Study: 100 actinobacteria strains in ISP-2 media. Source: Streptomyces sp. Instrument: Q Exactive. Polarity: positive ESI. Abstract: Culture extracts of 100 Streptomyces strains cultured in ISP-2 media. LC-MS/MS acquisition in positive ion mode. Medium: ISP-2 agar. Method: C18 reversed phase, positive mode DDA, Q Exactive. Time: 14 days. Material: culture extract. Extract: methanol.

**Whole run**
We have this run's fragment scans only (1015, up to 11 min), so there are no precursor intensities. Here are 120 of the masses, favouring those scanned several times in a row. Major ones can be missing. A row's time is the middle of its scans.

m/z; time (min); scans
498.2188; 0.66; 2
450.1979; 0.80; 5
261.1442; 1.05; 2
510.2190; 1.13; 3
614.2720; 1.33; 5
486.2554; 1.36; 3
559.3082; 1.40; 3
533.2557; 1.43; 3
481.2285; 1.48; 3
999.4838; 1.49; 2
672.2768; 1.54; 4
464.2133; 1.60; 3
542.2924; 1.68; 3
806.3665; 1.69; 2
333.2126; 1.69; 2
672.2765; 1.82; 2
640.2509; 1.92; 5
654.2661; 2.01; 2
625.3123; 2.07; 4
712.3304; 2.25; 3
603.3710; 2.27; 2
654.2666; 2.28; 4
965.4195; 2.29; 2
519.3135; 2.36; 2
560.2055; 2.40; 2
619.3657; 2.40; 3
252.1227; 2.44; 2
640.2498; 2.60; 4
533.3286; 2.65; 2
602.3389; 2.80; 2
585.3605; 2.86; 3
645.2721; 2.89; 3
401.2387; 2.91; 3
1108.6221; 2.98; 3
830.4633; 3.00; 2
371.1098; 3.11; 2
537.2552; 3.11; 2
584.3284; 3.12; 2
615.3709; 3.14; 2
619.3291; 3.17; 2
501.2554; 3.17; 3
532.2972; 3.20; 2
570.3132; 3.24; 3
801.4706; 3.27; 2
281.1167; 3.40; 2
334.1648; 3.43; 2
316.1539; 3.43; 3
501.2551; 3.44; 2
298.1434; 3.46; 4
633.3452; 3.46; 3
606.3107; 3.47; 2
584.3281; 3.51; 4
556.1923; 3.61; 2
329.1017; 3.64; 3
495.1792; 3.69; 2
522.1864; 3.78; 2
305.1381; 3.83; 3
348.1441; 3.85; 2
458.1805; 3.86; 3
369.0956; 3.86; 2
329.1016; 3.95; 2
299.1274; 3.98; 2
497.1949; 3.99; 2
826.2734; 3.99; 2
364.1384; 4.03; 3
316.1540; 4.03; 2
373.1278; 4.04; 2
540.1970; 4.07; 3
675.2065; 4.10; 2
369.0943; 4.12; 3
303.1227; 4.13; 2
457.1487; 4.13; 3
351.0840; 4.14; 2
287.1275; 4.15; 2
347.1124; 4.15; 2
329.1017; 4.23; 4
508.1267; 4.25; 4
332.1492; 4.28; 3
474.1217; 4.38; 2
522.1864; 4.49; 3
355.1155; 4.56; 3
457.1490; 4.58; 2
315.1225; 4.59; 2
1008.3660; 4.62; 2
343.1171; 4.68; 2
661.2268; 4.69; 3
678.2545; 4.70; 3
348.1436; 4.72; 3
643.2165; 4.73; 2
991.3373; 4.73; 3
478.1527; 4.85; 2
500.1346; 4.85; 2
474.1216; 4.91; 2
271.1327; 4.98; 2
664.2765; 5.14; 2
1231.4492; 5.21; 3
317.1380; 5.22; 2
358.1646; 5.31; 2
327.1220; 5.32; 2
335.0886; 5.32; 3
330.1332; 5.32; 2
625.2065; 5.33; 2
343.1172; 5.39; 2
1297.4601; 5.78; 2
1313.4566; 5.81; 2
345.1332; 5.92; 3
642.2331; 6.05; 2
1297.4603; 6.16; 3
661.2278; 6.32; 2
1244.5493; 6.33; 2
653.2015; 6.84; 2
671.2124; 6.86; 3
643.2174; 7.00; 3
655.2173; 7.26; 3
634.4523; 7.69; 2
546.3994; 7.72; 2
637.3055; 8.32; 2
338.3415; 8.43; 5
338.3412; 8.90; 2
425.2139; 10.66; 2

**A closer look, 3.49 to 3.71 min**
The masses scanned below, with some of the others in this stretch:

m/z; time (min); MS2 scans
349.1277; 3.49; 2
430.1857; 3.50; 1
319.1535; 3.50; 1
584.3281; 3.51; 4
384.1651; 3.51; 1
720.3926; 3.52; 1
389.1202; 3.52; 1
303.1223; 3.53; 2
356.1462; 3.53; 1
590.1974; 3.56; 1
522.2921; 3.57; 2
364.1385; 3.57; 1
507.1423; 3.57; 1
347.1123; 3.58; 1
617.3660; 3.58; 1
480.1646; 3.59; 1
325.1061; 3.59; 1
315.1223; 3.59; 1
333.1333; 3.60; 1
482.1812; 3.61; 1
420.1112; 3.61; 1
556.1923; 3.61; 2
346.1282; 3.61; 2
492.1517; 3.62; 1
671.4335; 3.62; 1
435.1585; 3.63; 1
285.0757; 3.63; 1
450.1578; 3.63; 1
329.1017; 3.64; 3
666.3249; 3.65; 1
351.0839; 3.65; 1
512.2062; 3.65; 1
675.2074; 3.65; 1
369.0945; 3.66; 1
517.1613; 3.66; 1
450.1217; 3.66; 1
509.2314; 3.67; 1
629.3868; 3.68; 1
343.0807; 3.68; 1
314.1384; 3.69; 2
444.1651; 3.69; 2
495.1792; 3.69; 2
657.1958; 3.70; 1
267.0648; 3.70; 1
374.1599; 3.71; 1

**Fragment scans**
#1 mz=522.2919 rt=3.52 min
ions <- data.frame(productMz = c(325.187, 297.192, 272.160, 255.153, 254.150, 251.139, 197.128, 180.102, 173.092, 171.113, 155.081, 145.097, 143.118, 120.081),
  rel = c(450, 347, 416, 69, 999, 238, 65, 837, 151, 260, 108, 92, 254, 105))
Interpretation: Ion C25H40N5O7+, likely [M+H]+ of C25H39N5O7; structure open. (p = 0.99).
Peak assignments:
  120.081 C8H10N+
  143.118 C7H15N2O+
  145.097 C6H13N2O2+
  155.081 C7H11N2O2+
  171.113 C8H15N2O2+
  173.092 C7H13N2O3+
  180.102 C10H14NO2+
  197.128 C10H17N2O2+
  251.139 C13H19N2O3+
  254.150 C12H20N3O3+
  272.160 C12H22N3O4+
  325.187 C15H25N4O4+ (C10H15NO3 lost)

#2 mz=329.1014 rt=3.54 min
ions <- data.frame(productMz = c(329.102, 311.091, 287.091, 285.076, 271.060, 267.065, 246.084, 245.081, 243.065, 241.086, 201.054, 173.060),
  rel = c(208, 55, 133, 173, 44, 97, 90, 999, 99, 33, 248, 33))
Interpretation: The ion is C18H17O6+. (p = 0.98).
Peak assignments:
  201.054 C12H9O3+ (C6H8O3 lost)
  243.065 C14H11O4+ (C4H6O2 lost)
  245.081 C14H13O4+ (C4H4O2 lost)
  267.065 C16H11O4+ (C2H6O2 lost)
  271.060 C15H11O5+ (C3H6O lost)
  285.076 C16H13O5+ (C2H4O lost)
  287.091 C16H15O5+ (C2H2O lost)
  311.091 C18H15O5+ (H2O lost)
  329.102 C18H17O6+ (precursor)

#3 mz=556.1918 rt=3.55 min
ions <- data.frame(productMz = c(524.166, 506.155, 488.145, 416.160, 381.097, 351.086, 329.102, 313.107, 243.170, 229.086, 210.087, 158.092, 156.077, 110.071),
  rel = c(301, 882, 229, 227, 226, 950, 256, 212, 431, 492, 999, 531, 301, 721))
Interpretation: Ranked ion formulas (unconfirmed): C27H30N3O10+, score 0.50. Losses from the precursor: CH4O to 524.166. Small ions: 158.092 C6H12N3O2+, 156.077 C6H10N3O2+, 110.071 C5H8N3+.

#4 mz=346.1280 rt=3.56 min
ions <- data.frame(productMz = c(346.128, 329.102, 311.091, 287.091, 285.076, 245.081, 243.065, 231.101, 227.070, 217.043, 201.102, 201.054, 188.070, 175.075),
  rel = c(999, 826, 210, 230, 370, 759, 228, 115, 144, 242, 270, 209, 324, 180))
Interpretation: The ion is C18H20NO6+. (p = 0.98).
Peak assignments:
  175.075 C11H11O2+ (C7H9NO4 lost)
  188.070 C11H10NO2+ (C7H10O4 lost)
  201.054 C12H9O3+ (C6H11NO3 lost)
  227.070 C14H11O3+ (C4H9NO3 lost)
  231.101 C14H15O3+ (C4H5NO3 lost)
  243.065 C14H11O4+ (C4H9NO2 lost)
  245.081 C14H13O4+ (C4H7NO2 lost)
  285.076 C16H13O5+ (C2H7NO lost)
  287.091 C16H15O5+ (C2H5NO lost)
  311.091 C18H15O5+ (H2O + NH3 lost)
  329.102 C18H17O6+ (NH3 lost)
  346.128 C18H20NO6+ (precursor)

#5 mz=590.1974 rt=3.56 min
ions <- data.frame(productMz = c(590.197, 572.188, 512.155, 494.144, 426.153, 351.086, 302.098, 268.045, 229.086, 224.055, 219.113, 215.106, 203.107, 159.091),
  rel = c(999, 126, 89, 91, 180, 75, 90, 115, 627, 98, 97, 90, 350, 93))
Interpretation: Ranked ion formulas (unconfirmed): C27H32N3O12+, score 0.57. The first would be C27H31N3O12 as [M+H]+. Under C27H32N3O12+: assigned ions: 572.188 C27H30N3O11+, 512.155 C26H26NO10+, 494.144 C26H24NO9+, 426.153 C23H24NO7+, 351.086 C20H15O6+, 302.098 C11H16N3O7+, 268.045 C11H10NO7+, 229.086 C14H13O3+, 224.055 C10H10NO5+, 219.113 C12H15N2O2+, 215.106 C14H15O2+, 203.107 C13H15O2+, 159.091 C10H11N2+. Losses from the precursor: H2O to 572.188.

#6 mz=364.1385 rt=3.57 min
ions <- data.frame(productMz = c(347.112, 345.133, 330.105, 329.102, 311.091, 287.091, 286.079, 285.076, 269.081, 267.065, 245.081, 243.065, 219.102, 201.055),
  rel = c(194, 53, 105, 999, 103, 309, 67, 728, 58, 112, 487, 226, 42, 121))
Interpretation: Ion C18H22NO7+, likely [M+NH4]+ of C18H18O7; structure open. (p = 0.99).
Peak assignments:
  201.055 C12H9O3+ (C6H13NO4 lost)
  219.102 C13H15O3+ (C5H7NO4 lost)
  243.065 C14H11O4+ (C4H11NO3 lost)
  245.081 C14H13O4+ (C4H9NO3 lost)
  267.065 C16H11O4+
  269.081 C16H13O4+
  285.076 C16H13O5+
  287.091 C16H15O5+ (C2H7NO2 lost)
  311.091 C18H15O5+ (2 H2O + NH3 lost)
  329.102 C18H17O6+ (H2O + NH3 lost)
  347.112 C18H19O7+ (NH3 lost)
Possible structures for C18H18O7 [M+NH4]+ (probability):
  CC(O)CC1(O)CC(=O)c2c(Cc3cc(=O)cc(O)o3)cccc2O1 (in silico) (12%)
  none of these (88%)

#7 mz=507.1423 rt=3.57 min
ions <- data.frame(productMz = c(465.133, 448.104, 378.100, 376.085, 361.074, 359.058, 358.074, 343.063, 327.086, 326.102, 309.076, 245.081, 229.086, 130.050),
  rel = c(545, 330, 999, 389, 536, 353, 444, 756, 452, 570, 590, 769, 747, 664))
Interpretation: Ranked ion formulas (unconfirmed): C23H27N2O9S+, score 0.57. Under C23H27N2O9S+: assigned ions: 465.133 C21H25N2O8S+, 448.104 C21H22NO8S+, 378.100 C18H20NO6S+, 376.085 C18H18NO6S+, 361.074 C18H17O6S+, 359.058 C18H15O6S+, 358.074 C18H16NO5S+, 343.063 C18H15O5S+, 326.102 C18H16NO5+, 130.050 C5H8NO3+. Losses from the precursor: C2H2O to 465.133, C5H7NO3 to 378.100.

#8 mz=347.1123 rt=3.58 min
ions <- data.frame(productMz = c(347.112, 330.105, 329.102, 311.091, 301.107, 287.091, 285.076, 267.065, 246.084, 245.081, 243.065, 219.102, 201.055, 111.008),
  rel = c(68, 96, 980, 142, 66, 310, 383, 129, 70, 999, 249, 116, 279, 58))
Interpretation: Elutes with scan 6, and the two masses fit one molecule, C18H18O7, as [M+NH4]+ there and [M+H]+ here. So this ion is probably C18H19O7+.
Peak assignments:
  111.008 C5H3O3+
  201.055 C12H9O3+ (C6H10O4 lost)
  219.102 C13H15O3+ (C5H4O4 lost)
  243.065 C14H11O4+ (C4H8O3 lost)
  245.081 C14H13O4+ (C4H6O3 lost)
  267.065 C16H11O4+
  285.076 C16H13O5+ (C2H6O2 lost)
  287.091 C16H15O5+ (C2H4O2 lost)
  301.107 C17H17O5+ (CH2O2 lost)
  311.091 C18H15O5+ (2 H2O lost)
  329.102 C18H17O6+ (H2O lost)
  347.112 C18H19O7+ (precursor)

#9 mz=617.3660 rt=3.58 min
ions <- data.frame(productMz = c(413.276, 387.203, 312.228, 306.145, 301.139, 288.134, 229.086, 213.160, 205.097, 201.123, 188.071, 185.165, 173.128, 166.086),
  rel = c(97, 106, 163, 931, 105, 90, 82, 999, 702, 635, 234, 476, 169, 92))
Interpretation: Ion C31H49N6O7+, likely [M+H]+ of C31H48N6O7; structure open. (p = 0.74).
Peak assignments:
  166.086 C9H12NO2+
  173.128 C8H17N2O2+
  185.165 C10H21N2O+
  188.071 C11H10NO2+
  201.123 C9H17N2O3+
  205.097 C11H13N2O2+
  213.160 C11H21N2O2+
  229.086 C14H13O3+
  288.134 C15H18N3O3+
  306.145 C15H20N3O4+
  312.228 C16H30N3O3+
  387.203 C20H27N4O4+
  413.276 C20H37N4O5+
Possible structures for C31H48N6O7 [M+H]+ (probability):
  CC(C)CC(N)C(=O)NC(C(=O)NC(C(=O)NC(C(=O)NC(Cc1c[nH]c2ccccc12)C(=O)O)C(C)C)C(C)O)C(C)C (in silico) (11%)
  CC(C)CC(NC(=O)C(CC(C)C)NC(=O)C(N)C(C)C)C(=O)NC(CO)C(=O)NC(Cc1c[nH]c2ccccc12)C(=O)O (8%)
  none of these (81%)

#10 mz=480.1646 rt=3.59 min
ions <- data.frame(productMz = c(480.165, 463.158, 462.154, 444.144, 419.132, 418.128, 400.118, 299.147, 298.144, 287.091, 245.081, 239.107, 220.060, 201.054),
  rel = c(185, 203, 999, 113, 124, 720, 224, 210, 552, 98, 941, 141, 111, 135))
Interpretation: Best ion formula, uncertain: C26H26NO8+. (p = 0.81).
Peak assignments:
  201.054 C12H9O3+
  220.060 C11H10NO4+
  239.107 C16H15O2+
  245.081 C14H13O4+
  287.091 C16H15O5+ (C10H11NO3 lost)
  298.144 C18H20NO3+ (C8H6O5 lost)
  400.118 C24H18NO5+
  418.128 C24H20NO6+ (C2H6O2 lost)
  444.144 C26H22NO6+ (2 H2O lost)
  462.154 C26H24NO7+ (H2O lost)
  480.165 C26H26NO8+ (precursor)

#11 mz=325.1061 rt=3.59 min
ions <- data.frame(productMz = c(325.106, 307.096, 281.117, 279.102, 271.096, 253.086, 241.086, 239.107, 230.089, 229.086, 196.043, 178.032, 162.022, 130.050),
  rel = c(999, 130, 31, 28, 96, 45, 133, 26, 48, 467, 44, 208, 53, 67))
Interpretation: The ion is C19H17O5+. (p = 1.00).
Peak assignments:
  229.086 C14H13O3+ (C5H4O2 lost)
  239.107 C16H15O2+ (C3H2O3 lost)
  241.086 C15H13O3+ (C4H4O2 lost)
  253.086 C16H13O3+ (C3H4O2 lost)
  271.096 C16H15O4+ (C3H2O lost)
  279.102 C18H15O3+ (CH2O2 lost)
  281.117 C18H17O3+ (CO2 lost)
  307.096 C19H15O4+ (H2O lost)
  325.106 C19H17O5+ (precursor)
Possible structures for C19H16O5 [M+H]+ (probability):
  CC=CC=CC1=CC2=CC(=O)C3(C)OC(=O)C(C(C)=O)=C3C2=CO1 (5%)
  CCc1cc(=O)oc2c1c1c(c3oc(C)cc(=O)c32)C=C(C)CO1 (5%)
  none of these (90%)

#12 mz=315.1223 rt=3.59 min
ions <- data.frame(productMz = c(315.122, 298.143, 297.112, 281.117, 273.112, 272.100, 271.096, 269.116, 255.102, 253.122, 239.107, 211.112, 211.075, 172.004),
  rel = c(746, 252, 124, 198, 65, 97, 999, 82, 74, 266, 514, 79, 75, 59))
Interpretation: The ion is C18H19O5+. (p = 0.98).
Peak assignments:
  211.075 C14H11O2+ (C4H8O3 lost)
  211.112 C15H15O+ (C3H4O4 lost)
  239.107 C16H15O2+ (C2H4O3 lost)
  253.122 C17H17O2+ (CH2O3 lost)
  255.102 C16H15O3+ (C2H4O2 lost)
  269.116 C17H17O3+ (CH2O2 lost)
  271.096 C16H15O4+ (C2H4O lost)
  273.112 C16H17O4+ (C2H2O lost)
  297.112 C18H17O4+ (H2O lost)
  315.122 C18H19O5+ (precursor)

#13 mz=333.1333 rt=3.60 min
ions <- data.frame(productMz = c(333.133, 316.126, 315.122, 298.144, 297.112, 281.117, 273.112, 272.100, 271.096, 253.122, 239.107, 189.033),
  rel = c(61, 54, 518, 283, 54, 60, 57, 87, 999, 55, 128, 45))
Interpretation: Best ion formula, uncertain: C18H21O6+. (p = 0.67).
Peak assignments:
  239.107 C16H15O2+ (C2H6O4 lost)
  253.122 C17H17O2+ (CH4O4 lost)
  271.096 C16H15O4+ (C2H6O2 lost)
  273.112 C16H17O4+ (C2H4O2 lost)
  297.112 C18H17O4+ (2 H2O lost)
  315.122 C18H19O5+ (H2O lost)
  333.133 C18H21O6+ (precursor)

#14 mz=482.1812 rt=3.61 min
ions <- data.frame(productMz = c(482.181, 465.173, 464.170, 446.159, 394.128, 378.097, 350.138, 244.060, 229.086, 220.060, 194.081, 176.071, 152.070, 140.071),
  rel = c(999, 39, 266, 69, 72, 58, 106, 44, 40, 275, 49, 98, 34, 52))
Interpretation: Level 4: C26H28NO8+.
Peak assignments:
  140.071 C7H10NO2+
  152.070 C8H10NO2+
  176.071 C10H10NO2+
  194.081 C10H12NO3+
  220.060 C11H10NO4+
  229.086 C14H13O3+
  244.060 C13H10NO4+
  350.138 C21H20NO4+ (C5H8O4 lost)
  378.097 C21H16NO6+ (C5H12O2 lost)
  394.128 C22H20NO6+ (C4H8O2 lost)
  446.159 C26H24NO6+ (2 H2O lost)
  464.170 C26H26NO7+ (H2O lost)
  482.181 C26H28NO8+ (precursor)

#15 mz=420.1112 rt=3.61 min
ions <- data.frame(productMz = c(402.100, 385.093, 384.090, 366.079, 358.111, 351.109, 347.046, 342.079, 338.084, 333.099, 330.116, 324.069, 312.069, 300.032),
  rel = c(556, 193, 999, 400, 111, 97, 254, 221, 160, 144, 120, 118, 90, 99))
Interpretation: Losses from the precursor: H2O to 402.100, 2 H2O to 384.090, 3 H2O to 366.079.

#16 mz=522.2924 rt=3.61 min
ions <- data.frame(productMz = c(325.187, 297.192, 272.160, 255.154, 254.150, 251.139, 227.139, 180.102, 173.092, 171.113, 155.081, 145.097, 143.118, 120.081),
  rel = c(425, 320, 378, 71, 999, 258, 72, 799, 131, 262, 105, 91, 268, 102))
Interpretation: Ion C25H40N5O7+, likely [M+H]+ of C25H39N5O7; structure open. (p = 0.99).
Peak assignments:
  120.081 C8H10N+
  143.118 C7H15N2O+
  145.097 C6H13N2O2+
  155.081 C7H11N2O2+
  171.113 C8H15N2O2+
  173.092 C7H13N2O3+
  180.102 C10H14NO2+
  227.139 C11H19N2O3+
  251.139 C13H19N2O3+
  254.150 C12H20N3O3+
  272.160 C12H22N3O4+
  297.192 C14H25N4O3+
  325.187 C15H25N4O4+ (C10H15NO3 lost)

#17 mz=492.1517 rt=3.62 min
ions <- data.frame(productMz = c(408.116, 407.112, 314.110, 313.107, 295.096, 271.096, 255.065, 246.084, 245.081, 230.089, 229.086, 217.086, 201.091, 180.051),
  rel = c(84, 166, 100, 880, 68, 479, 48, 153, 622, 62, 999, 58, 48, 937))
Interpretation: No confident match or formula.

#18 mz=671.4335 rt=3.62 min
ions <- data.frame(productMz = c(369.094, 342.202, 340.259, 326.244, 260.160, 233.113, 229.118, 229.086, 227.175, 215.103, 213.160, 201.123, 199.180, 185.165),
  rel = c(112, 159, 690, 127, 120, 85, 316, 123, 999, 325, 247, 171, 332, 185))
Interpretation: No annotation.

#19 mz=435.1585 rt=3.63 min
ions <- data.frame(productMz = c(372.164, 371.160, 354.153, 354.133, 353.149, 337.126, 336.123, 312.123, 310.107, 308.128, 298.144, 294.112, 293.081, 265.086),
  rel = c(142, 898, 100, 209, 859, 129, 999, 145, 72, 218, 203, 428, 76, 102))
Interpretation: Ranked ion formulas (unconfirmed): C21H27N2O6S+, score 0.28.

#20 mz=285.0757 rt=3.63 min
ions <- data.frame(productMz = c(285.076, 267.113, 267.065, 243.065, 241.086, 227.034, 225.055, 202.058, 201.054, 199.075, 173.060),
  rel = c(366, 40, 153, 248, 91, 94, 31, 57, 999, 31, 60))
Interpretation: The ion is C16H13O5+. May be an in-source fragment. (p = 1.00).
Peak assignments:
  173.060 C11H9O2+ (C5H4O3 lost)
  201.054 C12H9O3+ (C4H4O2 lost)
  227.034 C13H7O4+ (C3H6O lost)
  241.086 C15H13O3+ (CO2 lost)
  243.065 C14H11O4+ (C2H2O lost)
  267.065 C16H11O4+ (H2O lost)
  285.076 C16H13O5+ (precursor)

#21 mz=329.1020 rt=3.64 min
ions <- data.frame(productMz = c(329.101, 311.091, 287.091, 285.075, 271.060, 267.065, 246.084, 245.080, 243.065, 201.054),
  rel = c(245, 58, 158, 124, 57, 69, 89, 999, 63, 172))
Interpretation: Elutes with scan 6, and together they fit one molecule, C18H18O7, as [M+NH4]+ there and [M+H-H2O]+ here. So this ion is probably C18H17O6+.
Peak assignments:
  201.054 C12H9O3+ (C6H8O3 lost)
  243.065 C14H11O4+ (C4H6O2 lost)
  245.080 C14H13O4+ (C4H4O2 lost)
  267.065 C16H11O4+ (C2H6O2 lost)
  271.060 C15H11O5+ (C3H6O lost)
  285.075 C16H13O5+ (C2H4O lost)
  287.091 C16H15O5+ (C2H2O lost)
  311.091 C18H15O5+ (H2O lost)
  329.101 C18H17O6+ (precursor)

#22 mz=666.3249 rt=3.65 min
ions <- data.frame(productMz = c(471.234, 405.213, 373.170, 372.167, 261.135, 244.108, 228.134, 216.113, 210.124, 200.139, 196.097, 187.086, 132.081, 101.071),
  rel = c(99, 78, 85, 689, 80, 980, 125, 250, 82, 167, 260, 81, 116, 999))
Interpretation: Best ion formula, uncertain: C33H44N7O8+. (p = 0.60).
Peak assignments:
  101.071 C4H9N2O+
  132.081 C9H10N+
  187.086 C11H11N2O+
  196.097 C10H14NO3+
  200.139 C9H18N3O2+
  210.124 C10H16N3O2+
  216.113 C12H14N3O+
  228.134 C10H18N3O3+
  244.108 C13H14N3O2+
  261.135 C13H17N4O2+
  405.213 C20H29N4O5+
  471.234 C23H31N6O5+ (C10H13NO3 lost)
Possible structures for C33H43N7O8 [M+H]+ (probability):
  CC(NC(=O)C(CCC(N)=O)NC(=O)C(NC(=O)C(Cc1ccc(O)cc1)NC(=O)C(N)Cc1c[nH]c2ccccc12)C(C)C)C(=O)O (14%)
  CC(C)CC(NC(=O)C(Cc1ccc(O)cc1)NC(=O)C(CCC(N)=O)NC(=O)CNC(=O)C(N)Cc1c[nH]c2ccccc12)C(=O)O (in silico) (5%)
  CC(C)CC(NC(=O)C(N)CCC(N)=O)C(=O)NC(Cc1c[nH]c2ccccc12)C(=O)NCC(=O)NC(Cc1ccc(O)cc1)C(=O)O (in silico) (3%)
  none of these (78%)

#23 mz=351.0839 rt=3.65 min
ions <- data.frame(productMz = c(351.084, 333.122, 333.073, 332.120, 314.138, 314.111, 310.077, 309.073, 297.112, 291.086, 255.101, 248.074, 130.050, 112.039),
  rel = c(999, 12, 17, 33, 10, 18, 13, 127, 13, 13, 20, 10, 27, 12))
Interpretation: Best ion formula, uncertain: C18H16NaO6+. (p = 0.57).
Peak assignments:
  255.101 C16H15O3+ (C2HNaO3 lost)
  291.086 C15H15O6+ (C3HNa lost)
  309.073 C16H14NaO5+ (C2H2O lost)
  333.073 C18H14NaO5+ (H2O lost)
  351.084 C18H16NaO6+ (precursor)

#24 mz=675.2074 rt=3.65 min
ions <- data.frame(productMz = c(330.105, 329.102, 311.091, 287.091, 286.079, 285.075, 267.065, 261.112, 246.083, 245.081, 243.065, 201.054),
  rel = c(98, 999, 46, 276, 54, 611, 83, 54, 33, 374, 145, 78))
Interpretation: Ranked ion formulas (unconfirmed): C24H39N2O20+, score 0.17.

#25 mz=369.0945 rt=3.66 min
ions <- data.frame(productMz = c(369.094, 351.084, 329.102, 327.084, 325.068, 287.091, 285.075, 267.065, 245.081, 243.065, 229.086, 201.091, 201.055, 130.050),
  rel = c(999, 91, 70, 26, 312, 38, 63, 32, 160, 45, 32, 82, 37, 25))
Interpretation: Best ion formula, uncertain: C18H18NaO7+. (p = 0.81).
Peak assignments:
  201.055 C12H9O3+ (C6H9NaO4 lost)
  201.091 C13H13O2+ (C5H5NaO5 lost)
  229.086 C14H13O3+ (C4H5NaO4 lost)
  243.065 C14H11O4+ (C4H7NaO3 lost)
  245.081 C14H13O4+ (C4H5NaO3 lost)
  267.065 C16H11O4+
  285.075 C16H13O5+ (C2H5NaO2 lost)
  287.091 C16H15O5+ (C2H3NaO2 lost)
  325.068 C16H14NaO6+ (C2H4O lost)
  327.084 C16H16NaO6+ (C2H2O lost)
  329.102 C18H17O6+ (HNaO lost)
  351.084 C18H16NaO6+ (H2O lost)
  369.094 C18H18NaO7+ (precursor)

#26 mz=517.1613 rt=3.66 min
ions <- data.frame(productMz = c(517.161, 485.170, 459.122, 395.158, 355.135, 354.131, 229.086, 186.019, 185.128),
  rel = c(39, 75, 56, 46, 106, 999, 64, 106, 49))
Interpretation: Ranked ion formulas (unconfirmed): C23H30N2NaO8S+, score 0.15.

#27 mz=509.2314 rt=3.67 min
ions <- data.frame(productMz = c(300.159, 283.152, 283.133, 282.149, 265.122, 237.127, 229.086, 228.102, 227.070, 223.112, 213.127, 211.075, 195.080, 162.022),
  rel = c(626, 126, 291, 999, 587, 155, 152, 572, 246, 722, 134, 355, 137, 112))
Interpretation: Ranked ion formulas (unconfirmed): C25H37N2O7S+, score 0.43.

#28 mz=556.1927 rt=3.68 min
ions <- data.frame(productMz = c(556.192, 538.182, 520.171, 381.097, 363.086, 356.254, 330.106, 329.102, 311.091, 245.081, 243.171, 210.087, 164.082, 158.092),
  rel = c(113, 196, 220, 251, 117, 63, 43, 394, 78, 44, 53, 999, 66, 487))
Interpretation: Ranked ion formulas (unconfirmed): C27H30N3O10+, score 0.19; C28H26N7O6+, score 0.10. Losses from the precursor: H2O to 538.182, 2 H2O to 520.171. Small ions: 158.092 C6H12N3O2+.

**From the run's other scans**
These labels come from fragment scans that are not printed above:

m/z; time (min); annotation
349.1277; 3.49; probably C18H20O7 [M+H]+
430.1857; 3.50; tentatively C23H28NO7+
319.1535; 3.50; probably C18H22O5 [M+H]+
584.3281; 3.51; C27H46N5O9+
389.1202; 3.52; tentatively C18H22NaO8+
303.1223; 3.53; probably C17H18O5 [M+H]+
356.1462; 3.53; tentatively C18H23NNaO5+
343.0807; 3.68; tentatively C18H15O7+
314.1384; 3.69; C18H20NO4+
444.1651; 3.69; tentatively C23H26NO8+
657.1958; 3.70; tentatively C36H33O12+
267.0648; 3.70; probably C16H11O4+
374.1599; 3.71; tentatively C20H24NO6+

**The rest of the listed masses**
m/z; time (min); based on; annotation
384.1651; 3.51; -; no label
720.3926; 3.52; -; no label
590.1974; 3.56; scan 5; no label
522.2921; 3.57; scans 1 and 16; probably C25H39N5O7 [M+H]+
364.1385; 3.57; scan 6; probably C18H18O7 [M+NH4]+
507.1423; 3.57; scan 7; no label
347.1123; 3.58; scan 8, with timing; probably [M+H]+ of the molecule that gives 364.1385 (C18H18O7)
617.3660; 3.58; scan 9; probably C31H48N6O7 [M+H]+
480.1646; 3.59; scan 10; tentatively C26H26NO8+
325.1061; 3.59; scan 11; C19H17O5+
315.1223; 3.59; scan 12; C18H19O5+
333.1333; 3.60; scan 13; tentatively C18H21O6+
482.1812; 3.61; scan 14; C26H28NO8+
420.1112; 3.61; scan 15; no label
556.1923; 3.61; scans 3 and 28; no label
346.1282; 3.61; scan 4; C18H20NO6+
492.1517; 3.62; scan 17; no label
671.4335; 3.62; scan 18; no label
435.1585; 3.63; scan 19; no label
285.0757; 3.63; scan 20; C16H13O5+
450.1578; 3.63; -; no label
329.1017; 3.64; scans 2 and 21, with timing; probably [M+H-H2O]+ of the molecule that gives 364.1385 (C18H18O7)
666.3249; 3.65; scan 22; tentatively C33H44N7O8+
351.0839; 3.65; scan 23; tentatively C18H16NaO6+
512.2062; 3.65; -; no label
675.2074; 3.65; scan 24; no label
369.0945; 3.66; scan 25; tentatively C18H18NaO7+
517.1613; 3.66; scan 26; no label
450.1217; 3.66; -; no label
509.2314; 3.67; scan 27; no label
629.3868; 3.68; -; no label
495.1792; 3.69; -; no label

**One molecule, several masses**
- At 3.57 min, 3 masses probably come from one molecule, C18H18O7: 364.1385 [M+NH4]+, 347.1123 [M+H]+ and 329.1017 [M+H-H2O]+.